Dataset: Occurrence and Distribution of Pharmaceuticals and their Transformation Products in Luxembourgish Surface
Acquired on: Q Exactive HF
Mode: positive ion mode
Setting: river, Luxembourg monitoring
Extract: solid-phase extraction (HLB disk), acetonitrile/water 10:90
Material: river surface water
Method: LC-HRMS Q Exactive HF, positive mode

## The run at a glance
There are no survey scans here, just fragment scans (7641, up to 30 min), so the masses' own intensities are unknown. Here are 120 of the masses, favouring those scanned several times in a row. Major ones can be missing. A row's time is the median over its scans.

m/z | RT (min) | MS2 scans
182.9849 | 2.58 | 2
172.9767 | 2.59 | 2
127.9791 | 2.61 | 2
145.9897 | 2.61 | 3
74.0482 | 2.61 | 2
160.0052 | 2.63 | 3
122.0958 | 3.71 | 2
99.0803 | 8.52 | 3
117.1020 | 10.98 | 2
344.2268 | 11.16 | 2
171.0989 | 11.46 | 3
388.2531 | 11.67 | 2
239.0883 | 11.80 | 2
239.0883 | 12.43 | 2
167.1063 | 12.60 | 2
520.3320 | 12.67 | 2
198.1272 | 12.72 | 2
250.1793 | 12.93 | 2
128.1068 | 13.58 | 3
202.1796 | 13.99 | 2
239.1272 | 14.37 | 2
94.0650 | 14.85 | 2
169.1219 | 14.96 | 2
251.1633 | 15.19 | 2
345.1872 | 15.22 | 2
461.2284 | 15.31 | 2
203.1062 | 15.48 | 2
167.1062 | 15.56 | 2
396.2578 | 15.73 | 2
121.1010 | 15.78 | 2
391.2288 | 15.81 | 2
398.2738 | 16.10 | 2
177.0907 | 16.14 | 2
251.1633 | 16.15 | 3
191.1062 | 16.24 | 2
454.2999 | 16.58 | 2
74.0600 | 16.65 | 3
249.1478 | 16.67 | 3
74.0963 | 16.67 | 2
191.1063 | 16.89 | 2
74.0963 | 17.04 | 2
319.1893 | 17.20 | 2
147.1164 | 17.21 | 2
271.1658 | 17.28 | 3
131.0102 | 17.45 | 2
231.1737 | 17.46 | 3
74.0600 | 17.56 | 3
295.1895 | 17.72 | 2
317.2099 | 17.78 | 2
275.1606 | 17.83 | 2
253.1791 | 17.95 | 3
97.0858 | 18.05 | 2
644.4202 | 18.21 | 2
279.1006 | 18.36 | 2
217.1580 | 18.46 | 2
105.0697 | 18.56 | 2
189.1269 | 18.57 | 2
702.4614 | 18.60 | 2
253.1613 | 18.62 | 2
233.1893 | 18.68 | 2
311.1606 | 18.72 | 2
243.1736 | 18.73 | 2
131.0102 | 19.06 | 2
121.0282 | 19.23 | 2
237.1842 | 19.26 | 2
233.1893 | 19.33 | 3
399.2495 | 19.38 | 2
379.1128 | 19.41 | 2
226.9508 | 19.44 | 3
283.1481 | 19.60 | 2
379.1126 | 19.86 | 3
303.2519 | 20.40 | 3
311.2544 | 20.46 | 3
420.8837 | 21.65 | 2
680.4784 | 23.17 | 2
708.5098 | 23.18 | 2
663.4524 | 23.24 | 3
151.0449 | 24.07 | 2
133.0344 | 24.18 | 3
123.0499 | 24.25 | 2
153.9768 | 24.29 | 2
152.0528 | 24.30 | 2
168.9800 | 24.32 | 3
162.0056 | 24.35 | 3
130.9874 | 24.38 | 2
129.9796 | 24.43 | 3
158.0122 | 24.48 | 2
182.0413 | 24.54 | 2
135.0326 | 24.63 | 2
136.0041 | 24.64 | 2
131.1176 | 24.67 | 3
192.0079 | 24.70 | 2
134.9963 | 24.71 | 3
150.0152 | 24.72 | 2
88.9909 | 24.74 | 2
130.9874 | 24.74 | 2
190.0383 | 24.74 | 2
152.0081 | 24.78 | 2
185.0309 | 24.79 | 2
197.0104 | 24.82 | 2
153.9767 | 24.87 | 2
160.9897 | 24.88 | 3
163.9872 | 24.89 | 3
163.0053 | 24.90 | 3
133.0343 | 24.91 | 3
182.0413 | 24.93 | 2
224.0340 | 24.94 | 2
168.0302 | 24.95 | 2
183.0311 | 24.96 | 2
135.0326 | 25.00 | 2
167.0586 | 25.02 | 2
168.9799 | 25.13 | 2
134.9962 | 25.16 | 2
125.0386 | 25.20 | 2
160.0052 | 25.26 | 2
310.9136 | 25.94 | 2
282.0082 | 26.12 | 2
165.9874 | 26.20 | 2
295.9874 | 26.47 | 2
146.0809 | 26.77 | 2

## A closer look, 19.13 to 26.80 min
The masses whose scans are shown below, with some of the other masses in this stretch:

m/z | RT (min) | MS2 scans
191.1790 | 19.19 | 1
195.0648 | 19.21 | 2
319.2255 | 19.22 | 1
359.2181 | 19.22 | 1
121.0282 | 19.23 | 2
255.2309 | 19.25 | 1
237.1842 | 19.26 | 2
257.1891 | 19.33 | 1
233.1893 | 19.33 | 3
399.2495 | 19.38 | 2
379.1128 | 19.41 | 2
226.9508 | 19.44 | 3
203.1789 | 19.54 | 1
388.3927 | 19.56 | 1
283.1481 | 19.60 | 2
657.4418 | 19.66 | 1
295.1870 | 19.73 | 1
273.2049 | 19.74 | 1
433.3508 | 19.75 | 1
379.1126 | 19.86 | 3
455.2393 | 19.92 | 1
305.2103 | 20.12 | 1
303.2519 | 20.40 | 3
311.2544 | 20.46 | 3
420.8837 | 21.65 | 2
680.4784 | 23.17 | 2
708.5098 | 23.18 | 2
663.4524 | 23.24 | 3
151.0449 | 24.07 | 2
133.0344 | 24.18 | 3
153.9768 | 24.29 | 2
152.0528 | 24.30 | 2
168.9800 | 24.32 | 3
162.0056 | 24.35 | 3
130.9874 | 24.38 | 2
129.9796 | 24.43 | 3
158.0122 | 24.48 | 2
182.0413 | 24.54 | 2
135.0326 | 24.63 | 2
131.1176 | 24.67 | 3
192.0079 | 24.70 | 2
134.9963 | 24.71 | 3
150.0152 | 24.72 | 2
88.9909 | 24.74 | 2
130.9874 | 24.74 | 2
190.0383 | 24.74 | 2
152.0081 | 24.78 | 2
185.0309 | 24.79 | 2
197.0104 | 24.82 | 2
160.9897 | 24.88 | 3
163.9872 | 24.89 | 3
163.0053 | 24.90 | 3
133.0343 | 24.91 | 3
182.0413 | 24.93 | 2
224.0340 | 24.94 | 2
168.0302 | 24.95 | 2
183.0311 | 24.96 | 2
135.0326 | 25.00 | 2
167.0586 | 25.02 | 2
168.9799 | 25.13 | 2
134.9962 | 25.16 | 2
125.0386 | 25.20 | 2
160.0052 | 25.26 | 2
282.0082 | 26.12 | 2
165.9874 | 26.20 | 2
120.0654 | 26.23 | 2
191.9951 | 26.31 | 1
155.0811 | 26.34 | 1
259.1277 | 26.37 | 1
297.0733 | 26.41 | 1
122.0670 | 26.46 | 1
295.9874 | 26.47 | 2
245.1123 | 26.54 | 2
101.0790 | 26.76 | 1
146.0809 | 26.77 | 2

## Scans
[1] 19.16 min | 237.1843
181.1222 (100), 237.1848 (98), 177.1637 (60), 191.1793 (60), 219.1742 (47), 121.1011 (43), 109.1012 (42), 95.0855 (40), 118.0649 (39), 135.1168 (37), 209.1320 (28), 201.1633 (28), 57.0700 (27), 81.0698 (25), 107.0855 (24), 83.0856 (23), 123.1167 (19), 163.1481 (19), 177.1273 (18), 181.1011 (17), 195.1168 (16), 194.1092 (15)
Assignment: C15H25O2+; most likely C15H24O2 as [M+H]+. No structure assigned.
Peaks: 57.0700 C4H9+; 81.0698 C6H9+; 83.0856 C6H11+; 95.0855 C7H11+; 107.0855 C8H11+; 109.1012 C8H13+; 121.1011 C9H13+; 123.1167 C9H15+; 135.1168 C10H15+; 163.1481 C12H19+ (C3H6O2 lost); 177.1273 C12H17O+ (C3H8O lost); 177.1637 C13H21+ (C2H4O2 lost); 181.1222 C11H17O2+ (C4H8 lost); 191.1793 C14H23+ (CH2O2 lost); 201.1633 C15H21+ (2 H2O lost); 219.1742 C15H23O+ (H2O lost); 237.1848 C15H25O2+ precursor

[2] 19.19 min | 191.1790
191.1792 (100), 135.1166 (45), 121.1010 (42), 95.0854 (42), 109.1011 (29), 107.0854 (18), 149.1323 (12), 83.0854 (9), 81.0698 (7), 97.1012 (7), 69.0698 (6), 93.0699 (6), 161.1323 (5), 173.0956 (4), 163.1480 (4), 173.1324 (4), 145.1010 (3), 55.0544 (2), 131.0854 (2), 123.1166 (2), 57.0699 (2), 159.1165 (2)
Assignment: Composition C14H23+; not identified further.
Peaks: 55.0544 C4H7+; 57.0699 C4H9+; 69.0698 C5H9+; 81.0698 C6H9+; 83.0854 C6H11+; 93.0699 C7H9+ (C7H14 lost); 95.0854 C7H11+ (C7H12 lost); 97.1012 C7H13+ (C7H10 lost); 107.0854 C8H11+ (C6H12 lost); 109.1011 C8H13+ (C6H10 lost); 121.1010 C9H13+ (C5H10 lost); 123.1166 C9H15+ (C5H8 lost); 135.1166 C10H15+ (C4H8 lost); 149.1323 C11H17+ (C3H6 lost); 161.1323 C12H17+ (C2H6 lost); 163.1480 C12H19+ (C2H4 lost); 191.1792 C14H23+ precursor

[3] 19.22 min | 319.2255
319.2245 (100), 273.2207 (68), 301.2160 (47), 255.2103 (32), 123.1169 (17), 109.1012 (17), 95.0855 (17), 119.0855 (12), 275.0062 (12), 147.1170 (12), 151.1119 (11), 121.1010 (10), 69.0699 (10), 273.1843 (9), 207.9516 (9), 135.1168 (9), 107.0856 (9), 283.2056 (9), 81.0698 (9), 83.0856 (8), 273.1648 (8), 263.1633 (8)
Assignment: C20H31O3+; most likely C20H30O3 as [M+H]+. No structure assigned.
Peaks: 69.0699 C5H9+; 81.0698 C6H9+; 83.0856 C6H11+; 95.0855 C7H11+; 107.0856 C8H11+; 109.1012 C8H13+; 119.0855 C9H11+; 121.1010 C9H13+; 123.1169 C9H15+; 135.1168 C10H15+; 147.1170 C11H15+; 151.1119 C10H15O+; 255.2103 C19H27+ (CH2O2 + H2O lost); 263.1633 C16H23O3+ (C4H8 lost); 273.1843 C18H25O2+ (C2H6O lost); 273.2207 C19H29O+ (CH2O2 lost); 283.2056 C20H27O+ (2 H2O lost); 301.2160 C20H29O2+ (H2O lost); 319.2245 C20H31O3+ precursor
Candidates, with the chance of each: Isosteviol, CC12CCC3C(CCC4C(C)(C(=O)O)CCCC34C)(CC1=O)C2 as [M+H]+, p=12%; Steviol, C=C1CC23CCC4C(C)(C(=O)O)CCCC4(C)C2CCC1(O)C3 as [M+H]+, p=9%; C=C1CCC2C(C)(C(=O)O)CCCC2(C)C1CCC(=CCO)CO as [M+H-H2O]+, p=7%; CC(C)C1=CC2(O)CCC3C(C)(C)CCCC34C(=O)OC24CC1 as [M+H]+, p=5%; something else, p=67%

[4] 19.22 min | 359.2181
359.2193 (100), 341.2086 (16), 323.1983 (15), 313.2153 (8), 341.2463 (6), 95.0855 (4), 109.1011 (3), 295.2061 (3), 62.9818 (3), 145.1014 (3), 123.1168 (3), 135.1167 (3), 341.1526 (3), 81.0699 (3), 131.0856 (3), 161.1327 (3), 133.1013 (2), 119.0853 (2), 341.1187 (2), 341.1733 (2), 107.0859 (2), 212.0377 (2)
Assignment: C20H32NaO4+; most likely C20H32O4 as [M+Na]+. No structure assigned.
Peaks: 81.0699 C6H9+; 95.0855 C7H11+; 107.0859 C8H11+; 109.1011 C8H13+; 119.0853 C9H11+; 123.1168 C9H15+; 131.0856 C10H11+; 133.1013 C10H13+; 135.1167 C10H15+; 145.1014 C11H13+; 161.1327 C12H17+; 313.2153 C19H30NaO2+ (CH2O2 lost); 341.2086 C20H30NaO3+ (H2O lost); 359.2193 C20H32NaO4+ precursor
Candidates for C20H32O4 [M+Na]+, with the chance of each: Prostaglandin A1, CCCCCC(O)C=CC1C=CC(=O)C1CCCCCCC(=O)O, p=6%; CC1CCC2(C)C(CO)=CCCC2C1(C)CCC(=CC(=O)O)CO, p=4%; something else, p=90%

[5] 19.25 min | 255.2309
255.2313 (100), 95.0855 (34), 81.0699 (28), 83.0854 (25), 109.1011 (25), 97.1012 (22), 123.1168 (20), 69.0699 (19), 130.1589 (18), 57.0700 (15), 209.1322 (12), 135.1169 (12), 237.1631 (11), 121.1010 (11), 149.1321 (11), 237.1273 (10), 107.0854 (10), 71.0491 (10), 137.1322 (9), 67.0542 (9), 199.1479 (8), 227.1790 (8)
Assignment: Composition C16H31O2+; not identified further.
Peaks: 57.0700 C4H9+; 67.0542 C5H7+; 69.0699 C5H9+; 71.0491 C4H7O+; 81.0699 C6H9+; 83.0854 C6H11+; 95.0855 C7H11+; 97.1012 C7H13+; 107.0854 C8H11+; 109.1011 C8H13+; 121.1010 C9H13+; 123.1168 C9H15+; 135.1169 C10H15+; 137.1322 C10H17+; 255.2313 C16H31O2+ precursor

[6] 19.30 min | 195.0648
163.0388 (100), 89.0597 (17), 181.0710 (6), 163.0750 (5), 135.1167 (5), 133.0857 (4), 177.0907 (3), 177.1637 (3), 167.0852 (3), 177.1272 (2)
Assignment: C10H11O4+; most likely C10H10O4 as [M+H]+. No structure assigned.
Peaks: 163.0388 C9H7O3+ (CH4O lost)

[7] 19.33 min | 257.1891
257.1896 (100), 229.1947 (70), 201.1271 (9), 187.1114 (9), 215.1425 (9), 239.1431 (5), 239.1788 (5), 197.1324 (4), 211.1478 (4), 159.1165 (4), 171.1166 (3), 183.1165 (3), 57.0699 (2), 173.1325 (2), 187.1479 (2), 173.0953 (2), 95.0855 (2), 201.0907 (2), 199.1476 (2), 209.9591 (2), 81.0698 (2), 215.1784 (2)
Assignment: Composition C18H25O+; not identified further.
Peaks: 159.1165 C12H15+ (C6H10O lost); 187.1114 C13H15O+ (C5H10 lost); 197.1324 C15H17+ (C3H8O lost); 201.1271 C14H17O+ (C4H8 lost); 211.1478 C16H19+ (C2H6O lost); 215.1425 C15H19O+ (C3H6 lost); 229.1947 C17H25+ (CO lost); 239.1788 C18H23+ (H2O lost); 257.1896 C18H25O+ precursor

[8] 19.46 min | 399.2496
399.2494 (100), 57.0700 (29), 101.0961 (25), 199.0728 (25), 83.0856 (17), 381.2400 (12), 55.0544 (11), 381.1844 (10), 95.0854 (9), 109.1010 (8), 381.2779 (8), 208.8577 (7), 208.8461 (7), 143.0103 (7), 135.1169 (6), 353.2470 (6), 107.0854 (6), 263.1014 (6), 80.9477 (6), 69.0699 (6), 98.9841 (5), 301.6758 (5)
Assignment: [M+H]+ of C18H39O7P, probably Tri(butoxyethyl)phosphate, CCCCOCCOP(=O)(OCCOCCCC)OCCOCCCC.
Peaks: 55.0544 C4H7+; 57.0700 C4H9+ (piece *CCCC); 69.0699 C5H9+; 83.0856 C6H11+; 95.0854 C7H11+; 98.9841 H4O4P+; 101.0961 C6H13O+ (piece *CCOCCCC); 107.0854 C8H11+; 109.1010 C8H13+; 135.1169 C10H15+; 143.0103 C2H8O5P+; 199.0728 C6H16O5P+; 353.2470 C17H38O5P+ (CH2O2 lost); 381.2400 C18H38O6P+ (H2O lost); 399.2494 C18H40O7P+ precursor
Candidates for C18H39O7P [M+H]+, with the chance of each: Tri(butoxyethyl)phosphate, CCCCOCCOP(=O)(OCCOCCCC)OCCOCCCC, p=79%; tris[2-(2-methylpropoxy)ethyl] phosphate, CC(C)COCCOP(=O)(OCCOCC(C)C)OCCOCC(C)C, p=5%; something else, p=16%

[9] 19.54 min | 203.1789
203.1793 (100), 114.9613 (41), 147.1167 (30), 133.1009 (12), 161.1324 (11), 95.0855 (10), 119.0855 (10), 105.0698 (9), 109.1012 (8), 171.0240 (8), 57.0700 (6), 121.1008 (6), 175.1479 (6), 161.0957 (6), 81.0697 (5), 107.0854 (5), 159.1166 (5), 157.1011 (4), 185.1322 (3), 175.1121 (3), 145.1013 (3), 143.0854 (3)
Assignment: Composition C15H23+; not identified further.
Peaks: 57.0700 C4H9+; 81.0697 C6H9+; 95.0855 C7H11+; 105.0698 C8H9+ (C7H14 lost); 107.0854 C8H11+ (C7H12 lost); 109.1012 C8H13+ (C7H10 lost); 119.0855 C9H11+ (C6H12 lost); 121.1008 C9H13+ (C6H10 lost); 133.1009 C10H13+ (C5H10 lost); 145.1013 C11H13+ (C4H10 lost); 147.1167 C11H15+ (C4H8 lost); 159.1166 C12H15+ (C3H8 lost); 161.1324 C12H17+ (C3H6 lost); 175.1479 C13H19+ (C2H4 lost); 203.1793 C15H23+ precursor

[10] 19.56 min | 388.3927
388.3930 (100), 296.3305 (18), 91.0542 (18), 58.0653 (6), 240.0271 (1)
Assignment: [M]+ of C27H50N: N-Benzyldimethylstearyl ammonium, CCCCCCCCCCCCCCCCCC[N+](C)(C)Cc1ccccc1, or an isomer much like it.
Peaks: 58.0653 C3H8N+; 91.0542 C7H7+; 296.3305 C20H42N+ (C7H8 lost); 388.3930 C27H50N+ precursor

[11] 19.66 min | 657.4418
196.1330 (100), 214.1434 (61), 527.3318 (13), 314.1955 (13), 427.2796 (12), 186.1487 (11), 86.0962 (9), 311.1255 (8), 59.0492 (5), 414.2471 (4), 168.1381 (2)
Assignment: Enniatin B, C33H57N3O9, [M+NH4]+, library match (level 2). SMILES CC(C)C1OC(=O)C(C(C)C)N(C)C(=O)C(C(C)C)OC(=O)C(C(C)C)N(C)C(=O)C(C(C)C)OC(=O)C(C(C)C)N(C)C1=O.
Peaks: 86.0962 C5H12N+; 168.1381 C10H18NO+; 186.1487 C10H20NO2+; 196.1330 C11H18NO2+; 214.1434 C11H20NO3+; 314.1955 C16H28NO5+; 427.2796 C22H39N2O6+; 527.3318 C27H47N2O8+

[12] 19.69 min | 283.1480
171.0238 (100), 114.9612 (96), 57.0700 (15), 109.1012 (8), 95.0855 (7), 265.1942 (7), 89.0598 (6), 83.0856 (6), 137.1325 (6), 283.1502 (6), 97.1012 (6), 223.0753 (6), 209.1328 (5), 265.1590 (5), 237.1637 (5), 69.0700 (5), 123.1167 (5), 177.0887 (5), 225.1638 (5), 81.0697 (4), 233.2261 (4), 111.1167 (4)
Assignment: C12H28O3PS+; most likely C12H27O3PS as [M+H]+. No structure assigned. This scan alone may not settle the call.
Peaks: 57.0700 C4H9+; 69.0700 C5H9+; 81.0697 C6H9+; 83.0856 C6H11+; 95.0855 C7H11+; 97.1012 C7H13+; 109.1012 C8H13+; 114.9612 H4O3PS+; 123.1167 C9H15+; 137.1325 C10H17+; 171.0238 C4H12O3PS+; 283.1502 C12H28O3PS+ precursor
Candidates for C12H27O3PS [M+H]+, with the chance of each: CCCCOP(=S)(OCCCC)OCCCC, p=10%; 1-[butoxy(butylsulfanyl)phosphoryl]oxybutane, CCCCOP(=O)(OCCCC)SCCCC, p=8%; CC(C)COP(=O)(OCC(C)C)SCC(C)C, p=4%; something else, p=78%

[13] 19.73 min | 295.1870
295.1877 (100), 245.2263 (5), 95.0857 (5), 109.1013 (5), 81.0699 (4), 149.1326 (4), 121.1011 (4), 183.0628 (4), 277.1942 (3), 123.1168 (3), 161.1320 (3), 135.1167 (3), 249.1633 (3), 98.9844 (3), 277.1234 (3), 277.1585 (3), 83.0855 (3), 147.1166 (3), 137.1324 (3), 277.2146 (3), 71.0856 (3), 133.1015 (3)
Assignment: Best ion formula, uncertain: C15H28NaO4+. This ion alone may not settle the call.
Peaks: 71.0856 C5H11+; 81.0699 C6H9+; 83.0855 C6H11+; 95.0857 C7H11+; 109.1013 C8H13+; 121.1011 C9H13+; 123.1168 C9H15+; 133.1015 C10H13+; 135.1167 C10H15+; 137.1324 C10H17+; 147.1166 C11H15+; 149.1326 C11H17+; 161.1320 C12H17+; 183.0628 C7H12NaO4+; 295.1877 C15H28NaO4+ precursor

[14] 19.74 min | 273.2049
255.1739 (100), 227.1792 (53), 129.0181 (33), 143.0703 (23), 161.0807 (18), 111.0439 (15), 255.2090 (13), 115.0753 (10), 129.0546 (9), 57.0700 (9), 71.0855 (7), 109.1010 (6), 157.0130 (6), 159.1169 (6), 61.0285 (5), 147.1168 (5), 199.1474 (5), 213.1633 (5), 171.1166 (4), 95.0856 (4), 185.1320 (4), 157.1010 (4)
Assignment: Best ion formula, uncertain: C15H29O4+. This scan alone may not settle the call.

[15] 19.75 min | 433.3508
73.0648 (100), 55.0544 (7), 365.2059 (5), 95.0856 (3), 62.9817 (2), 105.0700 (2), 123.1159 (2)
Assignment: Best ion formula, uncertain: C24H49O6+.
Peaks: 55.0544 C4H7+; 73.0648 C4H9O+

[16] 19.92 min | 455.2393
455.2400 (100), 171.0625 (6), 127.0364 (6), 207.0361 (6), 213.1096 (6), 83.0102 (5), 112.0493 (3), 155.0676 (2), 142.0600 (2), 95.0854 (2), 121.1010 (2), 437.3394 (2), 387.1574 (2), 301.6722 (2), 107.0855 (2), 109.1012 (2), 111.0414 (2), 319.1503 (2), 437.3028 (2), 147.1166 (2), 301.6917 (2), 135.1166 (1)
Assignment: Best ion formula, uncertain: C25H36NaO6+.
Peaks: 83.0102 C2H4NaO2+; 95.0854 C7H11+; 107.0855 C8H11+; 109.1012 C8H13+; 111.0414 C4H8NaO2+; 121.1010 C9H13+; 127.0364 C4H8NaO3+; 135.1166 C10H15+; 147.1166 C11H15+; 155.0676 C6H12NaO3+; 171.0625 C6H12NaO4+; 213.1096 C9H18NaO4+; 319.1503 C16H24NaO5+; 455.2400 C25H36NaO6+ precursor

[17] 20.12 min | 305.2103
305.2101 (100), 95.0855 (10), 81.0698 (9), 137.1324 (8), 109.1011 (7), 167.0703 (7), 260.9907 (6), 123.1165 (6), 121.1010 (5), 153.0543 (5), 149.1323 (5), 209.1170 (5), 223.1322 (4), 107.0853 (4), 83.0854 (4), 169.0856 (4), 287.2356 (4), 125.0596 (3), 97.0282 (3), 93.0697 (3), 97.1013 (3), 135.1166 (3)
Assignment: Composition C19H29O3+; not identified further.
Peaks: 81.0698 C6H9+; 83.0854 C6H11+; 93.0697 C7H9+; 95.0855 C7H11+; 97.0282 C5H5O2+; 97.1013 C7H13+; 107.0853 C8H11+; 109.1011 C8H13+; 121.1010 C9H13+; 123.1165 C9H15+; 125.0596 C7H9O2+; 135.1166 C10H15+; 137.1324 C10H17+; 149.1323 C11H17+; 153.0543 C8H9O3+; 167.0703 C9H11O3+; 169.0856 C9H13O3+; 209.1170 C12H17O3+ (C7H12 lost); 223.1322 C13H19O3+ (C6H10 lost); 305.2101 C19H29O3+ precursor

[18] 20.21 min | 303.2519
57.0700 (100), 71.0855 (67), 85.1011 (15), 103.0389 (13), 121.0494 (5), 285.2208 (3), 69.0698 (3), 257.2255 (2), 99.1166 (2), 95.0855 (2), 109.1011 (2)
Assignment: C17H35O4+; most likely C17H34O4 as [M+H]+. No structure assigned.
Peaks: 57.0700 C4H9+; 71.0855 C5H11+; 85.1011 C6H13+; 103.0389 C4H7O3+; 121.0494 C4H9O4+

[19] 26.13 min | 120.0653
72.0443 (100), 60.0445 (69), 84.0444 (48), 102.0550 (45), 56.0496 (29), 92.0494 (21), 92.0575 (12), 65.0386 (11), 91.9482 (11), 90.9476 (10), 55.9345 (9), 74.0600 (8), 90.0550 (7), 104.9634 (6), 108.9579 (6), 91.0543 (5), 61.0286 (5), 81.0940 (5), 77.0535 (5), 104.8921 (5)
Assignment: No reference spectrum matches. Candidate ion formulas, none certain: C4H10NO3+, score 0.91. If right, neutral C4H9NO3, [M+H]+. Assuming C4H10NO3+: assigned product ions: 102.0550 C4H8NO2+, 90.0550 C3H8NO2+, 84.0444 C4H6NO+, 74.0600 C3H8NO+, 72.0443 C3H6NO+, 61.0286 C2H5O2+, 60.0445 C2H6NO+, 56.0496 C3H6N+. Neutral losses: H2O to 102.0550, 2 H2O to 84.0444, C2H4O2 to 60.0445, CH2O2 + H2O to 56.0496.

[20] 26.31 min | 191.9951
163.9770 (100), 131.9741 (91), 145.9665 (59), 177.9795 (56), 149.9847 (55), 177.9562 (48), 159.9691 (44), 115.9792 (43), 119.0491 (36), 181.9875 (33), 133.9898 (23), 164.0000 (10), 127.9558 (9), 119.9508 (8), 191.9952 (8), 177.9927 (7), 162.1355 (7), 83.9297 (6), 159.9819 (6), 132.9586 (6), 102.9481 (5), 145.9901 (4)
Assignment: Reads as inorganic or metal-containing ion.

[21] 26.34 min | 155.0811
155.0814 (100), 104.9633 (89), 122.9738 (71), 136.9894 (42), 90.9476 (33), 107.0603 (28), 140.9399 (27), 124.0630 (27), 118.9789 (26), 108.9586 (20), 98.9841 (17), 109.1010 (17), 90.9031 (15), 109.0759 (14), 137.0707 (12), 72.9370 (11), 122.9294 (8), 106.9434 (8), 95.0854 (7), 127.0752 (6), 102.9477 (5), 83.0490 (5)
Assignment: C7H11N2O2+; most likely C7H10N2O2 as [M+H]+. No structure assigned. Some main peaks are unassigned, so the spectrum may be mixed.

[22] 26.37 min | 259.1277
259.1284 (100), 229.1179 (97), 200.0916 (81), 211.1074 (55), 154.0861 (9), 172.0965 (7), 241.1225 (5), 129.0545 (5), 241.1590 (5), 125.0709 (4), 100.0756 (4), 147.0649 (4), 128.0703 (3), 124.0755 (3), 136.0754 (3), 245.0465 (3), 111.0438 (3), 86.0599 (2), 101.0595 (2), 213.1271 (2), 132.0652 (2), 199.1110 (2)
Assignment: Best ion formula, uncertain: C11H19N2O5+.
Peaks: 100.0756 C5H10NO+; 125.0709 C6H9N2O+; 129.0545 C6H9O3+; 147.0649 C6H11O4+; 154.0861 C8H12NO2+; 172.0965 C8H14NO3+ (C3H5NO2 lost); 200.0916 C9H14NO4+ (C2H5NO lost); 211.1074 C10H15N2O3+ (CH4O2 lost); 229.1179 C10H17N2O4+ (CH2O lost); 259.1284 C11H19N2O5+ precursor

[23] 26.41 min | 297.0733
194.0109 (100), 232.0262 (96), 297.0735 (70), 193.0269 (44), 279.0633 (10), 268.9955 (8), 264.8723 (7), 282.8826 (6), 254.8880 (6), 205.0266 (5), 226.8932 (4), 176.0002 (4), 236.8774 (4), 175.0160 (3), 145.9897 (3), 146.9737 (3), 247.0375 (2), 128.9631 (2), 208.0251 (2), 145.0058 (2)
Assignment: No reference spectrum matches. Candidate ion formulas, none certain: C9H17N2O7S+, score 0.21.

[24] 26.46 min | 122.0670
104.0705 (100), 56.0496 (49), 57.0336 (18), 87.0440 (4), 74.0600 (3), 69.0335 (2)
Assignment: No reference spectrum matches. No confident formula. Fragments with one fitting formula: 56.0496 C3H6N+.

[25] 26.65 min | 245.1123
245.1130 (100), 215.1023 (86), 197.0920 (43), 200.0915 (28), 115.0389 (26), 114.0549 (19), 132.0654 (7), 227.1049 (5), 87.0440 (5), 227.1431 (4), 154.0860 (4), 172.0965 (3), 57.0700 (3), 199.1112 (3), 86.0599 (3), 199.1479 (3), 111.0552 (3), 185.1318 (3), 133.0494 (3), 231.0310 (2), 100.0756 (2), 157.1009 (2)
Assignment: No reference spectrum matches. Candidate ion formulas, none certain: C10H17N2O5+, score 0.84. If right, neutral C10H16N2O5, [M+H]+. Assuming C10H17N2O5+: assigned ions: 215.1023 C9H15N2O4+, 200.0915 C9H14NO4+, 197.0920 C9H13N2O3+, 154.0860 C8H12NO2+, 132.0654 C5H10NO3+, 115.0389 C5H7O3+, 114.0549 C5H8NO2+, 87.0440 C4H7O2+. Neutral losses: CH2O to 215.1023, CH3NO to 200.0915.

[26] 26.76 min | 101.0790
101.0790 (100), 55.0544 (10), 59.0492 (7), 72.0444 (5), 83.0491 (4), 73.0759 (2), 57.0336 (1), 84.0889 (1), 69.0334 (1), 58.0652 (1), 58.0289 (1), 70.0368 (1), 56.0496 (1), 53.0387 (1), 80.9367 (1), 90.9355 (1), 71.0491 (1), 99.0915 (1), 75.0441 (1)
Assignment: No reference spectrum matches. No confident formula.

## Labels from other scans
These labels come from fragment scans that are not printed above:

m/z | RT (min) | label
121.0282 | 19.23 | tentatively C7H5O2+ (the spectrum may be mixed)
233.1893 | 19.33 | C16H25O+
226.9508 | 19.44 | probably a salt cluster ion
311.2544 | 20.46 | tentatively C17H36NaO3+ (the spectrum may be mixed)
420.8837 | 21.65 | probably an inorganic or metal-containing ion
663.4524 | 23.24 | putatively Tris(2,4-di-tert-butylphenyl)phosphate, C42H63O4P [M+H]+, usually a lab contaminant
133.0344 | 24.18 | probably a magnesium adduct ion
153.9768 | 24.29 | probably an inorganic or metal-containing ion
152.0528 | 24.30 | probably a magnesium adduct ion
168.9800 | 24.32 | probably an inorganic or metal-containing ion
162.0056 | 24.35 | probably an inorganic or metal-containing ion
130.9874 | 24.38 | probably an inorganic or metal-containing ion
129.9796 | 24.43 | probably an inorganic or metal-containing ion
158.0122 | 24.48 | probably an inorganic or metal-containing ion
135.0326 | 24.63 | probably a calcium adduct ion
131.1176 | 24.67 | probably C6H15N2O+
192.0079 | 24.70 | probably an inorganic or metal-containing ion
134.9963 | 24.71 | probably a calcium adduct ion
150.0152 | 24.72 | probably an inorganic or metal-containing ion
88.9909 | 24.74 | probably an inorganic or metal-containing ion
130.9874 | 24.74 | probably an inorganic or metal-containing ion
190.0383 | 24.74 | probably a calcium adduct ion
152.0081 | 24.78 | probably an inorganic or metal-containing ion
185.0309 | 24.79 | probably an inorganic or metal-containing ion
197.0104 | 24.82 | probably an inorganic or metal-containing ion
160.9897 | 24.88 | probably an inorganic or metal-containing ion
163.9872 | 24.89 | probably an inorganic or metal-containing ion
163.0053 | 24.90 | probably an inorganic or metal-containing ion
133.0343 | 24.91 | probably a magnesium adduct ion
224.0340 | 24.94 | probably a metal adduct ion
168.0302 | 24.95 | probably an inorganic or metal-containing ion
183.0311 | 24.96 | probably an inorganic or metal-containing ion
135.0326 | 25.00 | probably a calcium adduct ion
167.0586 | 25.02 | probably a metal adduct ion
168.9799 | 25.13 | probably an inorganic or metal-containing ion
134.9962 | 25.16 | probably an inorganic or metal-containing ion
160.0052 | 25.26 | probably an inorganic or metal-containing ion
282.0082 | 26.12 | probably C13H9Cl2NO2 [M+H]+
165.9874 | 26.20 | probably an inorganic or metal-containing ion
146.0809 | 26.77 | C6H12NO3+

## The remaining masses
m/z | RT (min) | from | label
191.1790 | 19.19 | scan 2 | C14H23+
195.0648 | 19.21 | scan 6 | probably C10H10O4 [M+H]+
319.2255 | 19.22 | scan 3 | probably C20H30O3 [M+H]+
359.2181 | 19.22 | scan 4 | probably C20H32O4 [M+Na]+
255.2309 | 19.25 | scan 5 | C16H31O2+
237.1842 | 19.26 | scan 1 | probably C15H24O2 [M+H]+
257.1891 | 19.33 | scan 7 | C18H25O+
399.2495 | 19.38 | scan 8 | likely Tri(butoxyethyl)phosphate, C18H39O7P [M+H]+, usually a lab contaminant
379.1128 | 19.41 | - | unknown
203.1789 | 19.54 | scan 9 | C15H23+
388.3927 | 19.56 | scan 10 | N-Benzyldimethylstearyl ammonium or an isomer, C27H50N [M]+, usually a lab contaminant
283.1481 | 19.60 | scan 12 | probably C12H27O3PS [M+H]+
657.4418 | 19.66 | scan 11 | putatively Enniatin B, C33H57N3O9 [M+NH4]+
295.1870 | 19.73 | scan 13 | tentatively C15H28NaO4+
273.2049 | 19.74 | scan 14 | tentatively C15H29O4+
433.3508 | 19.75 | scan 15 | tentatively C24H49O6+
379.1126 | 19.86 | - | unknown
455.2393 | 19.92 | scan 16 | tentatively C25H36NaO6+
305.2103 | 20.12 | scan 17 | C19H29O3+
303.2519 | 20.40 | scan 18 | probably C17H34O4 [M+H]+
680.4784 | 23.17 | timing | probably [M+NH4]+ of the molecule that gives 663.4524 (putatively Tris(2,4-di-tert-butylphenyl)phosphate), usually a lab contaminant
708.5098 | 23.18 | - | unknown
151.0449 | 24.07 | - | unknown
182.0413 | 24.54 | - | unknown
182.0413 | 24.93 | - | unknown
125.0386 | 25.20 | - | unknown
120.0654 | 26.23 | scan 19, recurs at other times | unknown (perhaps background, or a peak's tail)
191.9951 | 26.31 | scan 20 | probably an inorganic or metal-containing ion
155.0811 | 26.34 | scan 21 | probably C7H10N2O2 [M+H]+ (the spectrum may be mixed)
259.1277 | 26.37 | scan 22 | tentatively C11H19N2O5+
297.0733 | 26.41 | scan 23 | unknown
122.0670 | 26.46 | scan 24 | unknown
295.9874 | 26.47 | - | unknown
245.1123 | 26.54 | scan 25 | unknown
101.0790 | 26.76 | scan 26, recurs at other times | unknown (perhaps background, or a peak's tail)

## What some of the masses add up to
- At 23.24 min, 2 masses probably come from one molecule, putatively Tris(2,4-di-tert-butylphenyl)phosphate (C42H63O4P), usually a lab contaminant: 663.4524 [M+H]+ and 680.4784 [M+NH4]+.